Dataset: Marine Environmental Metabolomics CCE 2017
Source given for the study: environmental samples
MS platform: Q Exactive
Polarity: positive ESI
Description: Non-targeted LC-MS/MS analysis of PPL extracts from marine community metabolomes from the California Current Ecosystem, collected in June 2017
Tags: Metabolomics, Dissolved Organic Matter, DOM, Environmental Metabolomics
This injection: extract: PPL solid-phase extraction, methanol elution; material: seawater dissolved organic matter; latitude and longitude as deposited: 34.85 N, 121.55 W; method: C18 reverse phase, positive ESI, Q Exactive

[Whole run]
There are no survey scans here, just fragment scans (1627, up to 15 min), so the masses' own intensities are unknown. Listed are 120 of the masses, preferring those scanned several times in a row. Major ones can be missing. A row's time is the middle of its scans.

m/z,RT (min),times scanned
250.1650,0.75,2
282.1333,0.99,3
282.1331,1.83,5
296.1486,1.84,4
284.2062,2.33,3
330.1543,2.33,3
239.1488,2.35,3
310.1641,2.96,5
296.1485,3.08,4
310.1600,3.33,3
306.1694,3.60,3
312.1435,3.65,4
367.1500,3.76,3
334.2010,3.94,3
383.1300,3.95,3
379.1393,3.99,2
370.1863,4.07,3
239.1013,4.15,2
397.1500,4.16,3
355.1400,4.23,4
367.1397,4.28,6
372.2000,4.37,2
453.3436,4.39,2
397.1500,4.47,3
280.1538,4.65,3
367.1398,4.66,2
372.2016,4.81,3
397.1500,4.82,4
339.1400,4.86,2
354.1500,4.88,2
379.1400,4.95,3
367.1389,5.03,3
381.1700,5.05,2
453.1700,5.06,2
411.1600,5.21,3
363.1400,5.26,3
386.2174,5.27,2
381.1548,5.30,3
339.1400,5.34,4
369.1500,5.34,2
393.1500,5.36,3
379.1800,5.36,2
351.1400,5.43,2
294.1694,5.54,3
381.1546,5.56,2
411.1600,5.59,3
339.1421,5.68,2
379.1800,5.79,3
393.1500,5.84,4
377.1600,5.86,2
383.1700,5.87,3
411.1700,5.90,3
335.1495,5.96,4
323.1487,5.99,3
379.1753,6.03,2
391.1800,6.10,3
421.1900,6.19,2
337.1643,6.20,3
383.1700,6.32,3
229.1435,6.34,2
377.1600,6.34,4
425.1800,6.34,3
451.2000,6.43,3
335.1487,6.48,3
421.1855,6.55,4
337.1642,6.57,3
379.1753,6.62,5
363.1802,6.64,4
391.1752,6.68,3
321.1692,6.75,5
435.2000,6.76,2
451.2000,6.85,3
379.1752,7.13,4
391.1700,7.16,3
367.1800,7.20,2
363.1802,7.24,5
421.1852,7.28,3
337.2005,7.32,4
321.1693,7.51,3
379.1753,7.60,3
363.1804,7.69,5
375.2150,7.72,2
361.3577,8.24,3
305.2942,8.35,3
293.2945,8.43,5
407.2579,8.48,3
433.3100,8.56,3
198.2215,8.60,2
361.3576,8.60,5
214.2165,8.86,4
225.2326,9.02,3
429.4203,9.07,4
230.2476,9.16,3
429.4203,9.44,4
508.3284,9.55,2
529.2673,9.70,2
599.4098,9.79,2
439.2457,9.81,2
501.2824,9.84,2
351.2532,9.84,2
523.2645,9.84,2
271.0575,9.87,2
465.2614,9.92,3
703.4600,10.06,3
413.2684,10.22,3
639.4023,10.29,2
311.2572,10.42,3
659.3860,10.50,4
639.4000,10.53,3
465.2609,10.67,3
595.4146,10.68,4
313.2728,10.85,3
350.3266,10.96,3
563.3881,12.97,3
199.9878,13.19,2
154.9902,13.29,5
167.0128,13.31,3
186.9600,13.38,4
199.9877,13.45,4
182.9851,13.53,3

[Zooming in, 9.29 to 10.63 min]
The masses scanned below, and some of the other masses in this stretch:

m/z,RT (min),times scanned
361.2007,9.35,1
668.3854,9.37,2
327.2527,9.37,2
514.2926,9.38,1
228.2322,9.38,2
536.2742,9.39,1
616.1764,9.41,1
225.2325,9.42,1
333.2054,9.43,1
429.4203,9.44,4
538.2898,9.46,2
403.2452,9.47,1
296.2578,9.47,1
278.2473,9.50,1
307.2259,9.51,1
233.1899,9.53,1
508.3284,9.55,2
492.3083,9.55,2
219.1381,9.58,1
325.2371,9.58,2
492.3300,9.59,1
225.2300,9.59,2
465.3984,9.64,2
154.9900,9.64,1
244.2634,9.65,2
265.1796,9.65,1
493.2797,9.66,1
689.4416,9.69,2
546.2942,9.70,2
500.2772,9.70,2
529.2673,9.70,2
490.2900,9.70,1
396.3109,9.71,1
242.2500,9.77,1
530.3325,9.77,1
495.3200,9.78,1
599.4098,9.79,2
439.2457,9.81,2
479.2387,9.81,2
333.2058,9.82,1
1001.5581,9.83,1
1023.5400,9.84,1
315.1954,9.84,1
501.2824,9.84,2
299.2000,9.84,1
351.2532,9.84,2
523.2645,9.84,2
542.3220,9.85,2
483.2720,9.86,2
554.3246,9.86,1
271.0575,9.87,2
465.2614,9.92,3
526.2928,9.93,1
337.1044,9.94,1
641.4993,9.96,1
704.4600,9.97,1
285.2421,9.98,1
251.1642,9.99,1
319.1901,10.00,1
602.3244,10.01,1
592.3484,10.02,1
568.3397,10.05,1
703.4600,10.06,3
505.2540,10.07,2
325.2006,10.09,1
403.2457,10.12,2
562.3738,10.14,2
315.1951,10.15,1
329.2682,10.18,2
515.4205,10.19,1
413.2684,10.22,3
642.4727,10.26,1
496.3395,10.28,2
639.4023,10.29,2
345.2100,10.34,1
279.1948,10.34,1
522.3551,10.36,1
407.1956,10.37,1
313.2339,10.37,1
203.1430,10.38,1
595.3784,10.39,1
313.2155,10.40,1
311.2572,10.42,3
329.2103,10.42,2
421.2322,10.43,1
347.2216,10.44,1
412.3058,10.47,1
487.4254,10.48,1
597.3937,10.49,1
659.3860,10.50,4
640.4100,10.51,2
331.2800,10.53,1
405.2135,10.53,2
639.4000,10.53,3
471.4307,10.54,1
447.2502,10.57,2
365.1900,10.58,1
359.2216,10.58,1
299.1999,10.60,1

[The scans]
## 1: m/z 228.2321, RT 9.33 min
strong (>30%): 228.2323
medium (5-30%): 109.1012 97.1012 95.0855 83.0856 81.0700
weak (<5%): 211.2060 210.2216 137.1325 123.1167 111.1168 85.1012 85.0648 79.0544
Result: Likely formula C14H29NO ([M+H]+, ion C14H30NO+).
Assigned peaks: 228.2323 precursor; 211.2060 C14H27O+ (NH3 lost); 210.2216 C14H28N+ (H2O lost); 123.1167 C9H15+; 111.1168 C8H15+ (C6H15NO lost); 109.1012 C8H13+; 97.1012 C7H13+ (C7H17NO lost); 95.0855 C7H11+; 83.0856 C6H11+ (C8H19NO lost); 81.0700 C6H9+; 79.0544 C6H7+

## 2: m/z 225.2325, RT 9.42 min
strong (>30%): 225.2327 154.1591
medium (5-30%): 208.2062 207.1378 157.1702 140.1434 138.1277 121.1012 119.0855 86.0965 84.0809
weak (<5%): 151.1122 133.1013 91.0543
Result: Likely formula C14H28N2 ([M+H]+, ion C14H29N2+).
Assigned peaks: 225.2327 precursor; 208.2062 C14H26N+ (NH3 lost); 157.1702 C9H21N2+ (C5H8 lost); 154.1591 C10H20N+ (C4H9N lost); 140.1434 C9H18N+ (C5H11N lost); 138.1277 C9H16N+ (C5H13N lost); 121.1012 C9H13+; 119.0855 C9H11+; 91.0543 C7H7+; 86.0965 C5H12N+ (C9H17N lost); 84.0809 C5H10N+ (C9H19N lost)

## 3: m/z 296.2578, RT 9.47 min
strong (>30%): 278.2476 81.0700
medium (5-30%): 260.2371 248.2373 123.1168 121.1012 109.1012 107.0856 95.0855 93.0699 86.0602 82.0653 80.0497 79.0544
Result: Tentatively the lipid SPB 18:3;O2 (C18H33NO2, [M+H]+).
Assigned peaks: 278.2476 C18H32NO+ (H2O lost); 260.2371 C18H30N+ (2 H2O lost); 248.2373 C17H30N+ (CH4O2 lost); 123.1168 C9H15+ (C9H19NO2 lost); 121.1012 C9H13+ (C9H21NO2 lost); 109.1012 C8H13+ (C10H21NO2 lost); 107.0856 C8H11+ (C10H23NO2 lost); 95.0855 C7H11+; 93.0699 C7H9+; 86.0602 C4H8NO+; 82.0653 C5H8N+; 81.0700 C6H9+; 80.0497 C5H6N+; 79.0544 C6H7+

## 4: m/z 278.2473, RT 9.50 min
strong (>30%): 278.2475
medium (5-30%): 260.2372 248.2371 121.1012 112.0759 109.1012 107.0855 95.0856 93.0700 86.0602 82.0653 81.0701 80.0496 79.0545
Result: Comes out with scan 3, and together they fit one molecule, C18H33NO2, as [M+H]+ there and [M+H-H2O]+ here. So this ion is probably C18H32NO+.
Assigned peaks: 278.2475 precursor; 260.2372 C18H30N+ (H2O lost); 248.2371 C17H30N+ (CH2O lost); 121.1012 C9H13+ (C9H19NO lost); 112.0759 C6H10NO+ (C12H22 lost); 109.1012 C8H13+ (C10H19NO lost); 107.0855 C8H11+ (C10H21NO lost); 95.0856 C7H11+ (C11H21NO lost); 93.0700 C7H9+ (C11H23NO lost); 86.0602 C4H8NO+ (C14H24 lost); 82.0653 C5H8N+ (C13H24O lost); 81.0701 C6H9+ (C12H23NO lost); 80.0496 C5H6N+ (C13H26O lost); 79.0545 C6H7+ (C12H25NO lost)

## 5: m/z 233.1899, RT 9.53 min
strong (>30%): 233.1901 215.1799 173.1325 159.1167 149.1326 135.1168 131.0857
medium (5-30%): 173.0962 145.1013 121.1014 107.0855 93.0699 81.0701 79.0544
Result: The ion is best explained as C16H25O+.
Assigned peaks: 233.1901 precursor; 215.1799 C16H23+ (H2O lost); 173.1325 C13H17+ (C3H8O lost); 159.1167 C12H15+ (C4H10O lost); 149.1326 C11H17+ (C5H8O lost); 135.1168 C10H15+ (C6H10O lost); 131.0857 C10H11+ (C6H14O lost); 121.1014 C9H13+ (C7H12O lost); 107.0855 C8H11+ (C8H14O lost); 93.0699 C7H9+ (C9H16O lost); 81.0701 C6H9+ (C10H16O lost); 79.0544 C6H7+ (C10H18O lost)

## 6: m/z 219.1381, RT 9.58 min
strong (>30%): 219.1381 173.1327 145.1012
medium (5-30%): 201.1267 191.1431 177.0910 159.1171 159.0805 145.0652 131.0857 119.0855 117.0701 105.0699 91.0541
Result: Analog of Dehydrocostus lactone (C=C1C(=O)OC2C1CCC(=C)C1CCC(=C)C12); mass difference -12.0000, -C. Formula C14H18O2, [M+H]+. The link is tentative.
Assigned peaks: 219.1381 precursor; 201.1267 C14H17O+ (H2O lost); 191.1431 C13H19O+ (CO lost); 177.0910 C11H13O2+ (C3H6 lost); 173.1327 C13H17+ (CH2O2 lost); 159.1171 C12H15+ (C2H4O2 lost); 159.0805 C11H11O+ (C3H8O lost); 145.0652 C10H9O+ (C4H10O lost); 131.0857 C10H11+ (C4H8O2 lost); 119.0855 C9H11+ (C5H8O2 lost); 117.0701 C9H9+ (C5H10O2 lost); 105.0699 C8H9+ (C6H10O2 lost); 91.0541 C7H7+ (C7H12O2 lost)

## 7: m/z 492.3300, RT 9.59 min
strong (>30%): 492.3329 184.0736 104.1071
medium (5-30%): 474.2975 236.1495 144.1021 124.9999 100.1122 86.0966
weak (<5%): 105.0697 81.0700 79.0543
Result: Fragments with one fitting formula: 144.1021 C7H14NO2+, 104.1071 C5H14NO+, 100.1122 C6H14N+, 86.0966 C5H12N+. Often a marker: 104.1071 (choline); isomers are possible. Ranked ion formulas (unconfirmed): C26H47NNaO6+, score 0.13. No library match.

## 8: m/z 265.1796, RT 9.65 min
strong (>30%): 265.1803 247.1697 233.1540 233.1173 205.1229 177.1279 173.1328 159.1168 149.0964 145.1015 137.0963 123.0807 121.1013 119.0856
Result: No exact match. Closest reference: a known compound, COC(=O)C1=CC(O)C23OOC1CC2(C)CCC3C(C)C ([M+H-2H2O]+ 261.1485), shifted by +4.0313 (+H4). Ion formula C16H25O3+. The formula is firmer than the structure.
Assigned peaks: 265.1803 precursor; 247.1697 C16H23O2+ (H2O lost); 233.1540 C15H21O2+ (CH4O lost); 177.1279 C12H17O+ (C4H8O2 lost); 173.1328 C13H17+ (C3H8O3 lost); 159.1168 C12H15+ (C4H10O3 lost); 149.0964 C10H13O+ (C6H12O2 lost); 137.0963 C9H13O+ (C7H12O2 lost); 123.0807 C8H11O+ (C8H14O2 lost); 121.1013 C9H13+ (C7H12O3 lost); 119.0856 C9H11+ (C7H14O3 lost)

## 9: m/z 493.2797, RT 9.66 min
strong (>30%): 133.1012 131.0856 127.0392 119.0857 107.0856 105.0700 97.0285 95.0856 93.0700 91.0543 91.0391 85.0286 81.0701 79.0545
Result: The ion is C27H41O8+.
Assigned peaks: 133.1012 C10H13+; 131.0856 C10H11+; 127.0392 C6H7O3+; 119.0857 C9H11+; 107.0856 C8H11+; 105.0700 C8H9+; 97.0285 C5H5O2+; 95.0856 C7H11+; 93.0700 C7H9+; 91.0543 C7H7+; 91.0391 C3H7O3+; 85.0286 C4H5O2+; 81.0701 C6H9+; 79.0545 C6H7+

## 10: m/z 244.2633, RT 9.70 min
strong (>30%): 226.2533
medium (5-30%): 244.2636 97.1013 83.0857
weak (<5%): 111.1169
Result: The ion is C15H34NO+.
Assigned peaks: 244.2636 precursor; 226.2533 C15H32N+ (H2O lost); 97.1013 C7H13+; 83.0857 C6H11+

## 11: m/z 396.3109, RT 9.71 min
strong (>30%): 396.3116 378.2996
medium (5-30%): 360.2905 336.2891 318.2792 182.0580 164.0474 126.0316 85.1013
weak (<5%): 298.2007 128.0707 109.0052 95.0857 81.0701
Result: The ion is C23H42NO4+.
Assigned peaks: 396.3116 precursor; 378.2996 C23H40NO3+ (H2O lost); 360.2905 C23H38NO2+ (2 H2O lost); 336.2891 C21H38NO2+ (C2H4O2 lost); 318.2792 C21H36NO+ (C2H6O3 lost); 298.2007 C16H28NO4+ (C7H14 lost); 182.0580 C9H10O4+•; 164.0474 C9H8O3+•; 128.0707 C6H10NO2+; 126.0316 C6H6O3+•; 95.0857 C7H11+; 85.1013 C6H13+; 81.0701 C6H9+

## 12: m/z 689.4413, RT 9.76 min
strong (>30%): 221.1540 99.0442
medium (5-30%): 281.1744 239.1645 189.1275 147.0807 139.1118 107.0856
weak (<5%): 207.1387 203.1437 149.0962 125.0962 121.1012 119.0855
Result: Ranked ion formulas (unconfirmed): C43H61O7+, score 0.78. Top candidate: [M+H]+ of C43H60O7. Assuming C43H61O7+: assigned ions: 281.1744 C16H25O4+, 239.1645 C14H23O3+, 221.1540 C14H21O2+, 207.1387 C13H19O2+, 189.1275 C13H17O+, 149.0962 C10H13O+, 147.0807 C10H11O+, 139.1118 C9H15O+, 125.0962 C8H13O+, 119.0855 C9H11+, 107.0856 C8H11+, 99.0442 C5H7O2+. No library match.

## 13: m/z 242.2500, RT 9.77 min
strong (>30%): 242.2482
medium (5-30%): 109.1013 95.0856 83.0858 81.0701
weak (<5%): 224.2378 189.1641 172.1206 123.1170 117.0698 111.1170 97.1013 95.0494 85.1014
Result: Likely formula C15H31NO ([M+H]+, ion C15H32NO+).
Assigned peaks: 242.2482 precursor; 224.2378 C15H30N+ (H2O lost); 123.1170 C9H15+; 111.1170 C8H15+ (C7H17NO lost); 109.1013 C8H13+; 97.1013 C7H13+ (C8H19NO lost); 95.0856 C7H11+; 85.1014 C6H13+ (C9H19NO lost); 83.0858 C6H11+ (C9H21NO lost); 81.0701 C6H9+

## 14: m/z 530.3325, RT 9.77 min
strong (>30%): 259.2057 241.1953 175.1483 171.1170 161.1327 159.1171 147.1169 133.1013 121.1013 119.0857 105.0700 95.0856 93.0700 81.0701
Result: Likely formula C27H44O9 ([M+NH4]+, ion C27H48NO9+).
Assigned peaks: 259.2057 C18H27O+; 241.1953 C18H25+; 175.1483 C13H19+; 171.1170 C13H15+; 161.1327 C12H17+; 159.1171 C12H15+; 147.1169 C11H15+; 133.1013 C10H13+; 121.1013 C9H13+; 119.0857 C9H11+; 105.0700 C8H9+; 95.0856 C7H11+; 93.0700 C7H9+; 81.0701 C6H9+

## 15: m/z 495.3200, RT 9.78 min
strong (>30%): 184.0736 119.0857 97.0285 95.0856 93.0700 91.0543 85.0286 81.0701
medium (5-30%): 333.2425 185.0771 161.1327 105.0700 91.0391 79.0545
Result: Fragments with one fitting formula: 161.1327 C12H17+, 119.0857 C9H11+, 105.0700 C8H9+, 97.0285 C5H5O2+, 95.0856 C7H11+, 93.0700 C7H9+, 91.0543 C7H7+, 91.0391 C3H7O3+, 85.0286 C4H5O2+, 81.0701 C6H9+, 79.0545 C6H7+. Often a marker: 91.0543 (benzyl or tropylium); isomers are possible. Ranked ion formulas (unconfirmed): C23H48N2O7P+, score 0.18. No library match.

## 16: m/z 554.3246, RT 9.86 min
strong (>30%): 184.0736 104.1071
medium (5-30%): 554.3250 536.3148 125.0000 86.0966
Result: [M+H]+ of LPC 21:6, C29H48NO7P (rule-based lipid annotation).
Assigned peaks: 554.3250 precursor; 536.3148 C29H47NO6P+ (H2O lost); 184.0736 C5H15NO4P+; 125.0000 C2H6O4P+; 104.1071 C5H14NO+; 86.0966 C5H12N+

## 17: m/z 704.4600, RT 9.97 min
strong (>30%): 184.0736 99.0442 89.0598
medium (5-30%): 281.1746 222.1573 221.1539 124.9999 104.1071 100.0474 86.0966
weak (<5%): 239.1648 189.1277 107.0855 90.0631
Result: Fragments with one fitting formula: 104.1071 C5H14NO+, 99.0442 C5H7O2+, 89.0598 C4H9O2+, 86.0966 C5H12N+. Often a marker: 89.0598 (polyethylene glycol unit); isomers are possible. No formula scored well. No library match.

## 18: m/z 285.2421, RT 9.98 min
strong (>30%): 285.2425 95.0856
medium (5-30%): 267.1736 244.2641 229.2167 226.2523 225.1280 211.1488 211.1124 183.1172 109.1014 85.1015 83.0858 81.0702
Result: The ion is C17H33O3+.
Assigned peaks: 285.2425 precursor; 229.2167 C14H29O2+ (C3H4O lost); 109.1014 C8H13+ (C9H20O3 lost); 95.0856 C7H11+ (C10H22O3 lost); 85.1015 C6H13+; 83.0858 C6H11+; 81.0702 C6H9+

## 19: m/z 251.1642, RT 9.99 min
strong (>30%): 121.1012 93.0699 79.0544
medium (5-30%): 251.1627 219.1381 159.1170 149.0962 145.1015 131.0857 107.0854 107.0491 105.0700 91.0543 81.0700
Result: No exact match. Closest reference: Methyl dihydrojasmonate, cis-(+)-, CCCCCC1C(=O)CCC1CC(=O)OC ([M+H-H2O]+ 209.1536), shifted by +42.0106 (+C2H2O). Ion formula C15H23O3+. Treat the relationship as a lead only.
Assigned peaks: 251.1627 precursor; 219.1381 C14H19O2+ (CH4O lost); 159.1170 C12H15+ (C3H8O3 lost); 149.0962 C10H13O+ (C5H10O2 lost); 131.0857 C10H11+ (C5H12O3 lost); 121.1012 C9H13+ (C6H10O3 lost); 107.0854 C8H11+ (C7H12O3 lost); 107.0491 C7H7O+ (C8H16O2 lost); 105.0700 C8H9+ (C7H14O3 lost); 93.0699 C7H9+ (C8H14O3 lost); 91.0543 C7H7+ (C8H16O3 lost); 81.0700 C6H9+ (C9H14O3 lost); 79.0544 C6H7+ (C9H16O3 lost)

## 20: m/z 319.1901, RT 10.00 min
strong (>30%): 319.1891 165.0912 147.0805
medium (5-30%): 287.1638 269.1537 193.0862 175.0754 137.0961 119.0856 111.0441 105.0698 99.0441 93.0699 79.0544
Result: The ion is C19H27O4+.
Assigned peaks: 319.1891 precursor; 287.1638 C18H23O3+ (CH4O lost); 269.1537 C18H21O2+; 193.0862 C11H13O3+ (C8H14O lost); 175.0754 C11H11O2+ (C8H16O2 lost); 165.0912 C10H13O2+ (C9H14O2 lost); 147.0805 C10H11O+ (C9H16O3 lost); 137.0961 C9H13O+ (C10H14O3 lost); 119.0856 C9H11+; 111.0441 C6H7O2+; 105.0698 C8H9+; 99.0441 C5H7O2+; 93.0699 C7H9+; 79.0544 C6H7+

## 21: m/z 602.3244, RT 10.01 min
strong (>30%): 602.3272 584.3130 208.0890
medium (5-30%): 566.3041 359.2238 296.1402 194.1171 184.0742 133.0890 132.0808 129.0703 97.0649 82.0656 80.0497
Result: Ion C33H41FN7O3+; neutral C33H40FN7O3, RDBE 17; structure open.
Assigned peaks: 602.3272 precursor; 584.3130 C33H39FN7O2+ (H2O lost); 566.3041 C33H37FN7O+ (2 H2O lost); 208.0890 C10H11FN3O+; 133.0890 C4H10FN4+; 132.0808 C9H10N+; 97.0649 C6H9O+; 82.0656 C5H8N+

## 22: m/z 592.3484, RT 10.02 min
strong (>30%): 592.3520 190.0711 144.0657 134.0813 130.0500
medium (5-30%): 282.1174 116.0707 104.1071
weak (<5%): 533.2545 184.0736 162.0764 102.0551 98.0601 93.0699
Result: Level 4: C32H50NO9+.
Assigned peaks: 592.3520 precursor; 190.0711 C7H12NO5+; 144.0657 C6H10NO3+; 134.0813 C5H12NO3+; 130.0500 C5H8NO3+; 116.0707 C5H10NO2+; 104.1071 C5H14NO+; 102.0551 C4H8NO2+

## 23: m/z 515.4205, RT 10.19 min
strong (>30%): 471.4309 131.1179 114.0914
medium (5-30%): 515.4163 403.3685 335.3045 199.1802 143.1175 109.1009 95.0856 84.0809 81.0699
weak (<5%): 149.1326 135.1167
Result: Likely formula C32H54N2O3 ([M+H]+, ion C32H55N2O3+). Class: Prenol lipids.
Assigned peaks: 515.4163 precursor; 471.4309 C31H55N2O+ (CO2 lost); 403.3685 C26H47N2O+ (C6H8O2 lost); 199.1802 C11H23N2O+; 149.1326 C11H17+; 143.1175 C7H15N2O+; 131.1179 C6H15N2O+; 114.0914 C6H12NO+; 109.1009 C8H13+; 95.0856 C7H11+; 84.0809 C5H10N+; 81.0699 C6H9+

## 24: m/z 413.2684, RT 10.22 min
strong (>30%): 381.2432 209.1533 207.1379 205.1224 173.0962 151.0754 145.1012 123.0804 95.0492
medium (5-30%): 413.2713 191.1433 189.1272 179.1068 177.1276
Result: The ion is C26H37O4+.
Assigned peaks: 413.2713 precursor; 381.2432 C25H33O3+ (CH4O lost); 209.1533 C13H21O2+; 207.1379 C13H19O2+; 205.1224 C13H17O2+; 191.1433 C13H19O+; 189.1272 C13H17O+; 179.1068 C11H15O2+; 177.1276 C12H17O+; 173.0962 C12H13O+; 151.0754 C9H11O2+; 123.0804 C8H11O+; 95.0492 C6H7O+

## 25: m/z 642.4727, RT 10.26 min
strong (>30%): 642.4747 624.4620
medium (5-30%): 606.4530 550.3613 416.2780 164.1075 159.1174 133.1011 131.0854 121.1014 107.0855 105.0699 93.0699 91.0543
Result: The ion is C39H64NO6+.
Assigned peaks: 642.4747 precursor; 624.4620 C39H62NO5+ (H2O lost); 606.4530 C39H60NO4+ (2 H2O lost); 164.1075 C10H14NO+; 159.1174 C12H15+; 133.1011 C10H13+; 131.0854 C10H11+; 121.1014 C9H13+; 107.0855 C8H11+; 105.0699 C8H9+; 93.0699 C7H9+; 91.0543 C7H7+

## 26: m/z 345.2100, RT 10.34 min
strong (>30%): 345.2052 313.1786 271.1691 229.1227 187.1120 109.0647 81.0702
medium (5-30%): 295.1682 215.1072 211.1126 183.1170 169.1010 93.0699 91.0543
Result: Fragments with one fitting formula: 169.1010 C13H13+, 109.0647 C7H9O+, 93.0699 C7H9+, 91.0543 C7H7+, 81.0702 C6H9+. Often a marker: 91.0543 (benzyl or tropylium); isomers are possible. No formula scored well. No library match.

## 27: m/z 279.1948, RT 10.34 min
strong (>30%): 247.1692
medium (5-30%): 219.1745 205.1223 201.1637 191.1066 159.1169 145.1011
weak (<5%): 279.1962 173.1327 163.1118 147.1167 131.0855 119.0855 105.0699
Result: The ion is C17H27O3+.
Assigned peaks: 279.1962 precursor; 247.1692 C16H23O2+ (CH4O lost); 219.1745 C15H23O+ (C2H4O2 lost); 205.1223 C13H17O2+ (C4H10O lost); 201.1637 C15H21+ (C2H6O3 lost); 191.1066 C12H15O2+ (C5H12O lost); 159.1169 C12H15+ (C5H12O3 lost); 119.0855 C9H11+ (C8H16O3 lost)

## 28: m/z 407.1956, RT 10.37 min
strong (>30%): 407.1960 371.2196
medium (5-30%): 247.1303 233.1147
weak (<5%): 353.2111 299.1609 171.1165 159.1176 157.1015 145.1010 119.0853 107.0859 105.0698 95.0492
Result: Likely formula C21H33ClO4 ([M+Na]+, ion C21H33ClNaO4+).
Chance of each structure for C21H33ClO4 [M+Na]+: O=C(O)CCCC=CCC1C(Cl)CC(O)C1C=CC(O)C1CCCCC1 (0.22); COC(=O)CCCCCCC1C(Cl)CC(O)C1C#CC1(O)CCCCC1 (0.09); something else (0.69)
Assigned peaks: 407.1960 precursor; 371.2196 C21H32NaO4+ (HCl lost); 247.1303 C13H20NaO3+ (C8H13ClO lost); 233.1147 C12H18NaO3+ (C9H15ClO lost)

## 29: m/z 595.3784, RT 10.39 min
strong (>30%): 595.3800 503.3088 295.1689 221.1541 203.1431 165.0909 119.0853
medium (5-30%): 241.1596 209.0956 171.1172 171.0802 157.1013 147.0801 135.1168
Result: Ranked ion formulas (unconfirmed): C40H51O4+, score 0.73. Top candidate: [M+H]+ of C40H50O4. Assuming C40H51O4+: fragment formulas: 295.1689 C20H23O2+, 241.1596 C17H21O+, 221.1541 C14H21O2+, 209.0956 C15H13O+, 203.1431 C14H19O+, 171.1172 C13H15+, 171.0802 C12H11O+, 165.0909 C10H13O2+, 157.1013 C12H13+, 147.0801 C10H11O+, 135.1168 C10H15+, 119.0853 C9H11+. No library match.

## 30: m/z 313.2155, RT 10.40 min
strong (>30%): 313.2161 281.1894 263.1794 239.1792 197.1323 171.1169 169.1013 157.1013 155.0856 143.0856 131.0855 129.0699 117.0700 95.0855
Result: The ion is C21H29O2+.
Assigned peaks: 313.2161 precursor; 281.1894 C20H25O+ (CH4O lost); 263.1794 C20H23+; 239.1792 C18H23+ (C3H6O2 lost); 197.1323 C15H17+ (C6H12O2 lost); 171.1169 C13H15+ (C8H14O2 lost); 169.1013 C13H13+ (C8H16O2 lost); 157.1013 C12H13+ (C9H16O2 lost); 155.0856 C12H11+ (C9H18O2 lost); 143.0856 C11H11+ (C10H18O2 lost); 131.0855 C10H11+ (C11H18O2 lost); 129.0699 C10H9+ (C11H20O2 lost); 117.0700 C9H9+ (C12H20O2 lost); 95.0855 C7H11+

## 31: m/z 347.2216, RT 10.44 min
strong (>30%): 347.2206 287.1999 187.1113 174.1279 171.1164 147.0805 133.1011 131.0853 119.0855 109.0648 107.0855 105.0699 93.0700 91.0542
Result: Likely formula C21H30O4 ([M+H]+, ion C21H31O4+).
Assigned peaks: 347.2206 precursor; 287.1999 C19H27O2+ (C2H4O2 lost); 187.1113 C13H15O+ (C8H16O3 lost); 171.1164 C13H15+ (C8H16O4 lost); 147.0805 C10H11O+; 133.1011 C10H13+; 131.0853 C10H11+; 119.0855 C9H11+; 109.0648 C7H9O+; 107.0855 C8H11+; 105.0699 C8H9+; 93.0700 C7H9+; 91.0542 C7H7+

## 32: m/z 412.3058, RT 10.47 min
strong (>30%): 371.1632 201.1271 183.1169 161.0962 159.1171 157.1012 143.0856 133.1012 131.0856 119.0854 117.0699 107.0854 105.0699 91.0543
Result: The ion is C23H42NO5+.
Assigned peaks: 201.1271 C14H17O+; 183.1169 C14H15+; 161.0962 C11H13O+; 159.1171 C12H15+; 157.1012 C12H13+; 143.0856 C11H11+; 133.1012 C10H13+; 131.0856 C10H11+; 119.0854 C9H11+; 117.0699 C9H9+; 107.0854 C8H11+; 105.0699 C8H9+; 91.0543 C7H7+

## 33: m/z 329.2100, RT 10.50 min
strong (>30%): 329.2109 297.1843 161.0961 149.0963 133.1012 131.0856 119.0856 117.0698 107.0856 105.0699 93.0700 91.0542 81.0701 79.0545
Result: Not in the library, but it fragments like 9-hydroxy-1,4a-dimethyl-7-propan-2-yl-2,3,4,9,10,10a-hexahydrophenanthrene-1-carboxylic acid (CC(C)c1ccc2c(c1)C(O)CC1C(C)(C(=O)O)CCCC21C) offset by +12.0000 = +C. Formula C21H28O3, [M+H]+. Treat the relationship as a lead only.
Assigned peaks: 329.2109 precursor; 161.0961 C11H13O+ (C10H16O2 lost); 149.0963 C10H13O+ (C11H16O2 lost); 133.1012 C10H13+ (C11H16O3 lost); 131.0856 C10H11+ (C11H18O3 lost); 119.0856 C9H11+; 117.0698 C9H9+; 107.0856 C8H11+; 105.0699 C8H9+; 93.0700 C7H9+; 91.0542 C7H7+; 81.0701 C6H9+; 79.0545 C6H7+

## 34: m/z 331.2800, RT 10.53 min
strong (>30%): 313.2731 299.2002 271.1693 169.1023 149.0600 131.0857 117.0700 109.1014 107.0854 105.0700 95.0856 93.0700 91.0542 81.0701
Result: Fragments with one fitting formula: 131.0857 C10H11+, 117.0700 C9H9+, 109.1014 C8H13+, 107.0854 C8H11+, 105.0700 C8H9+, 95.0856 C7H11+, 93.0700 C7H9+, 91.0542 C7H7+, 81.0701 C6H9+. Often a marker: 91.0542 (benzyl or tropylium); isomers are possible. No formula scored well. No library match.

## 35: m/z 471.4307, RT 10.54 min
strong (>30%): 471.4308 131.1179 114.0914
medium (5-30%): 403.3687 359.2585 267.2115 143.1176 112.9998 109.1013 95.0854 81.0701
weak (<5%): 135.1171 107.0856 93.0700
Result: Likely formula C31H54N2O ([M+H]+, ion C31H55N2O+). Class: Prenol lipids.
Chance of each structure for C31H54N2O [M+H]+: CC(=O)NCCCCN(CC=C(C)C)CC=C(C)CCC=C(C)CCC=C(C)CCC=C(C)C (in silico) (0.10); something else (0.90)
Assigned peaks: 471.4308 precursor; 403.3687 C26H47N2O+ (C5H8 lost); 143.1176 C7H15N2O+; 135.1171 C10H15+; 131.1179 C6H15N2O+; 114.0914 C6H12NO+; 109.1013 C8H13+; 107.0856 C8H11+; 95.0854 C7H11+; 93.0700 C7H9+; 81.0701 C6H9+

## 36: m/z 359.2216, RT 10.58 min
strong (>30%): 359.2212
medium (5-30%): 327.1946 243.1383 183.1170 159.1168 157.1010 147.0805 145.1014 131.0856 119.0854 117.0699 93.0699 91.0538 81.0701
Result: The ion is C22H31O4+.
Chance of each structure for C22H30O4 [M+H]+: Canrenoic acid, CC12CCC(=O)C=C1C=CC1C2CCC2(C)C1CCC2(O)CCC(=O)O (0.16); something else (0.84)
Assigned peaks: 359.2212 precursor; 327.1946 C21H27O3+ (CH4O lost); 243.1383 C16H19O2+ (C6H12O2 lost); 183.1170 C14H15+ (C8H16O4 lost); 159.1168 C12H15+; 157.1010 C12H13+; 147.0805 C10H11O+; 131.0856 C10H11+; 119.0854 C9H11+; 117.0699 C9H9+; 93.0699 C7H9+; 91.0538 C7H7+; 81.0701 C6H9+

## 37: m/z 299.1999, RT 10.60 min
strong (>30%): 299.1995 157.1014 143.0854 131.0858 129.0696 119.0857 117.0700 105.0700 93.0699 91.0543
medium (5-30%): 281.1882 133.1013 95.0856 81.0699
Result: The ion is C20H27O2+.
Assigned peaks: 299.1995 precursor; 157.1014 C12H13+ (C8H14O2 lost); 143.0854 C11H11+ (C9H16O2 lost); 133.1013 C10H13+ (C10H14O2 lost); 131.0858 C10H11+ (C10H16O2 lost); 129.0696 C10H9+ (C10H18O2 lost); 119.0857 C9H11+ (C11H16O2 lost); 117.0700 C9H9+ (C11H18O2 lost); 105.0700 C8H9+ (C12H18O2 lost); 95.0856 C7H11+; 93.0699 C7H9+; 91.0543 C7H7+; 81.0699 C6H9+

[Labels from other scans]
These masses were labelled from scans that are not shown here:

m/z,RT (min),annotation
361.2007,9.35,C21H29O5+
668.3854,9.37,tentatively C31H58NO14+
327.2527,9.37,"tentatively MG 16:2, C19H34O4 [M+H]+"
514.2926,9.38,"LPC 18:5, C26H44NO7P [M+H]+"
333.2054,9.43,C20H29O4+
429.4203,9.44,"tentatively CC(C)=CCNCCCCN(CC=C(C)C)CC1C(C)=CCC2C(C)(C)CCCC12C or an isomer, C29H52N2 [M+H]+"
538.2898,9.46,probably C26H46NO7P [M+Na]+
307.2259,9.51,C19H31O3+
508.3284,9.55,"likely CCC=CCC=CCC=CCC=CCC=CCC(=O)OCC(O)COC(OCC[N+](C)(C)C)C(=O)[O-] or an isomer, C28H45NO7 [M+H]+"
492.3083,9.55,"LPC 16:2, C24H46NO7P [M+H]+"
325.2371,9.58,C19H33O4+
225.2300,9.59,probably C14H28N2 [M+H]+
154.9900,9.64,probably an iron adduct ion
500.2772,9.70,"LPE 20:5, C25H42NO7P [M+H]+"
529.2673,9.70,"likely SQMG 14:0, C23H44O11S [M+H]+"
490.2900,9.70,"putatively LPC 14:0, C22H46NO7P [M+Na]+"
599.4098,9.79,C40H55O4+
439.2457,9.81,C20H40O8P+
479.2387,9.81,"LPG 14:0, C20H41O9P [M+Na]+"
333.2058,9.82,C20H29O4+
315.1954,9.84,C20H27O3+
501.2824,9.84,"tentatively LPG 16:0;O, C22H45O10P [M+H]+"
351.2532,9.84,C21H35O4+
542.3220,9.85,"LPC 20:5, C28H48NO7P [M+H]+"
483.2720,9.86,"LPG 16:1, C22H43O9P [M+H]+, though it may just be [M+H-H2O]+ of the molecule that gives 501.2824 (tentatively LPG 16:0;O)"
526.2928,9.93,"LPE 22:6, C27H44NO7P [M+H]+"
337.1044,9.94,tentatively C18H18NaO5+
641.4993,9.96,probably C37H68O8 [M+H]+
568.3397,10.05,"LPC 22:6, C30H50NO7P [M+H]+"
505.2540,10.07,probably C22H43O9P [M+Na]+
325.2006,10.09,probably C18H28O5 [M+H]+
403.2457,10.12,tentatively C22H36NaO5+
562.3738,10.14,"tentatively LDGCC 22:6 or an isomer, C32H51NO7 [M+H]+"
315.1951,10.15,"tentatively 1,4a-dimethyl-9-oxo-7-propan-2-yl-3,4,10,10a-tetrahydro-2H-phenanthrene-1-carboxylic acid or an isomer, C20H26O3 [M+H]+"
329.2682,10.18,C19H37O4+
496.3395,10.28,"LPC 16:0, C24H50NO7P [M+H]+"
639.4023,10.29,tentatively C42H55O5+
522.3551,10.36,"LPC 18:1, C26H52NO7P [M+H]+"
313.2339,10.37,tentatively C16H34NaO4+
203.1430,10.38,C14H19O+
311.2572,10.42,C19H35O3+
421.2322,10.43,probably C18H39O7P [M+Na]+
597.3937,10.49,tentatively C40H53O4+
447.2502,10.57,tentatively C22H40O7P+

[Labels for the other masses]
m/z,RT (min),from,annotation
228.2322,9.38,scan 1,probably C14H29NO [M+H]+
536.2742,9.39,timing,probably [M+Na]+ of the molecule that gives 514.2926 (LPC 18:5)
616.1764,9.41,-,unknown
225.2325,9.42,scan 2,probably C14H28N2 [M+H]+
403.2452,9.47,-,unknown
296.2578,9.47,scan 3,"tentatively SPB 18:3;O2, C18H33NO2 [M+H]+"
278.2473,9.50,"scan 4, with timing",probably [M+H-H2O]+ of the molecule that gives 296.2578 (tentatively SPB 18:3;O2)
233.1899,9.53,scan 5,C16H25O+
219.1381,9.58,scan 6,probably C14H18O2 [M+H]+
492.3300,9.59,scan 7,unknown
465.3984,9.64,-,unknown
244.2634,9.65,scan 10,C15H34NO+
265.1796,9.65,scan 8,C16H25O3+
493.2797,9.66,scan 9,C27H41O8+
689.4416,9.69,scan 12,unknown
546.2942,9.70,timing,probably [M+NH4]+ of the molecule that gives 529.2673 (likely SQMG 14:0)
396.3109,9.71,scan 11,C23H42NO4+
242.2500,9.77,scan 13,probably C15H31NO [M+H]+
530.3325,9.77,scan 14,probably C27H44O9 [M+NH4]+
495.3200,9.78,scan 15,unknown
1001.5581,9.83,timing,probably [2M+H]+ of the molecule that gives 501.2824 (tentatively LPG 16:0;O)
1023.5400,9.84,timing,probably [2M+Na]+ of the molecule that gives 501.2824 (tentatively LPG 16:0;O)
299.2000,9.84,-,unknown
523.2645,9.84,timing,probably [M+Na]+ of the molecule that gives 501.2824 (tentatively LPG 16:0;O)
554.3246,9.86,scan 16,"LPC 21:6, C29H48NO7P [M+H]+"
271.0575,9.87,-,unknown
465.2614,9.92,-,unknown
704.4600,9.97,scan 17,unknown
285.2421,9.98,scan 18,C17H33O3+
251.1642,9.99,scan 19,C15H23O3+
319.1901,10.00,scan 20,C19H27O4+
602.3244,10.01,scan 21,C33H41FN7O3+
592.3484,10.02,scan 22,C32H50NO9+
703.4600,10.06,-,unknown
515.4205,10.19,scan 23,probably C32H54N2O3 [M+H]+
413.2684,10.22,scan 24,C26H37O4+
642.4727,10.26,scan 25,C39H64NO6+
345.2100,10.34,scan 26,unknown
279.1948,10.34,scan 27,C17H27O3+
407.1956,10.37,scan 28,probably C21H33ClO4 [M+Na]+
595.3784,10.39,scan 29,unknown
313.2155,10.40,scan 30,C21H29O2+
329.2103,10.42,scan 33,probably C21H28O3 [M+H]+
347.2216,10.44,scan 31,probably C21H30O4 [M+H]+
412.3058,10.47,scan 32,C23H42NO5+
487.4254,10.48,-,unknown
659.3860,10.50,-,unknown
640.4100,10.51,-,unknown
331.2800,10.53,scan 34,unknown
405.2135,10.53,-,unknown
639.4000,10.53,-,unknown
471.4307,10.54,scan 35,probably C31H54N2O [M+H]+
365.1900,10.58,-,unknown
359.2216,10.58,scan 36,C22H31O4+
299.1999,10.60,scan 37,C20H27O2+

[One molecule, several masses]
- At 9.38 min, 2 masses probably come from one molecule, LPC 18:5 (C26H44NO7P): 514.2926 [M+H]+ and 536.2742 [M+Na]+.
- At 9.47 min, 2 masses probably come from one molecule, tentatively SPB 18:3;O2 (C18H33NO2): 296.2578 [M+H]+ and 278.2473 [M+H-H2O]+.
- At 9.70 min, 2 masses probably come from one molecule, likely SQMG 14:0 (C23H44O11S): 529.2673 [M+H]+ and 546.2942 [M+NH4]+.
- At 9.84 min, 4 masses probably come from one molecule, tentatively LPG 16:0;O (C22H45O10P): 501.2824 [M+H]+, 523.2645 [M+Na]+, 1001.5581 [2M+H]+ and 1023.5400 [2M+Na]+.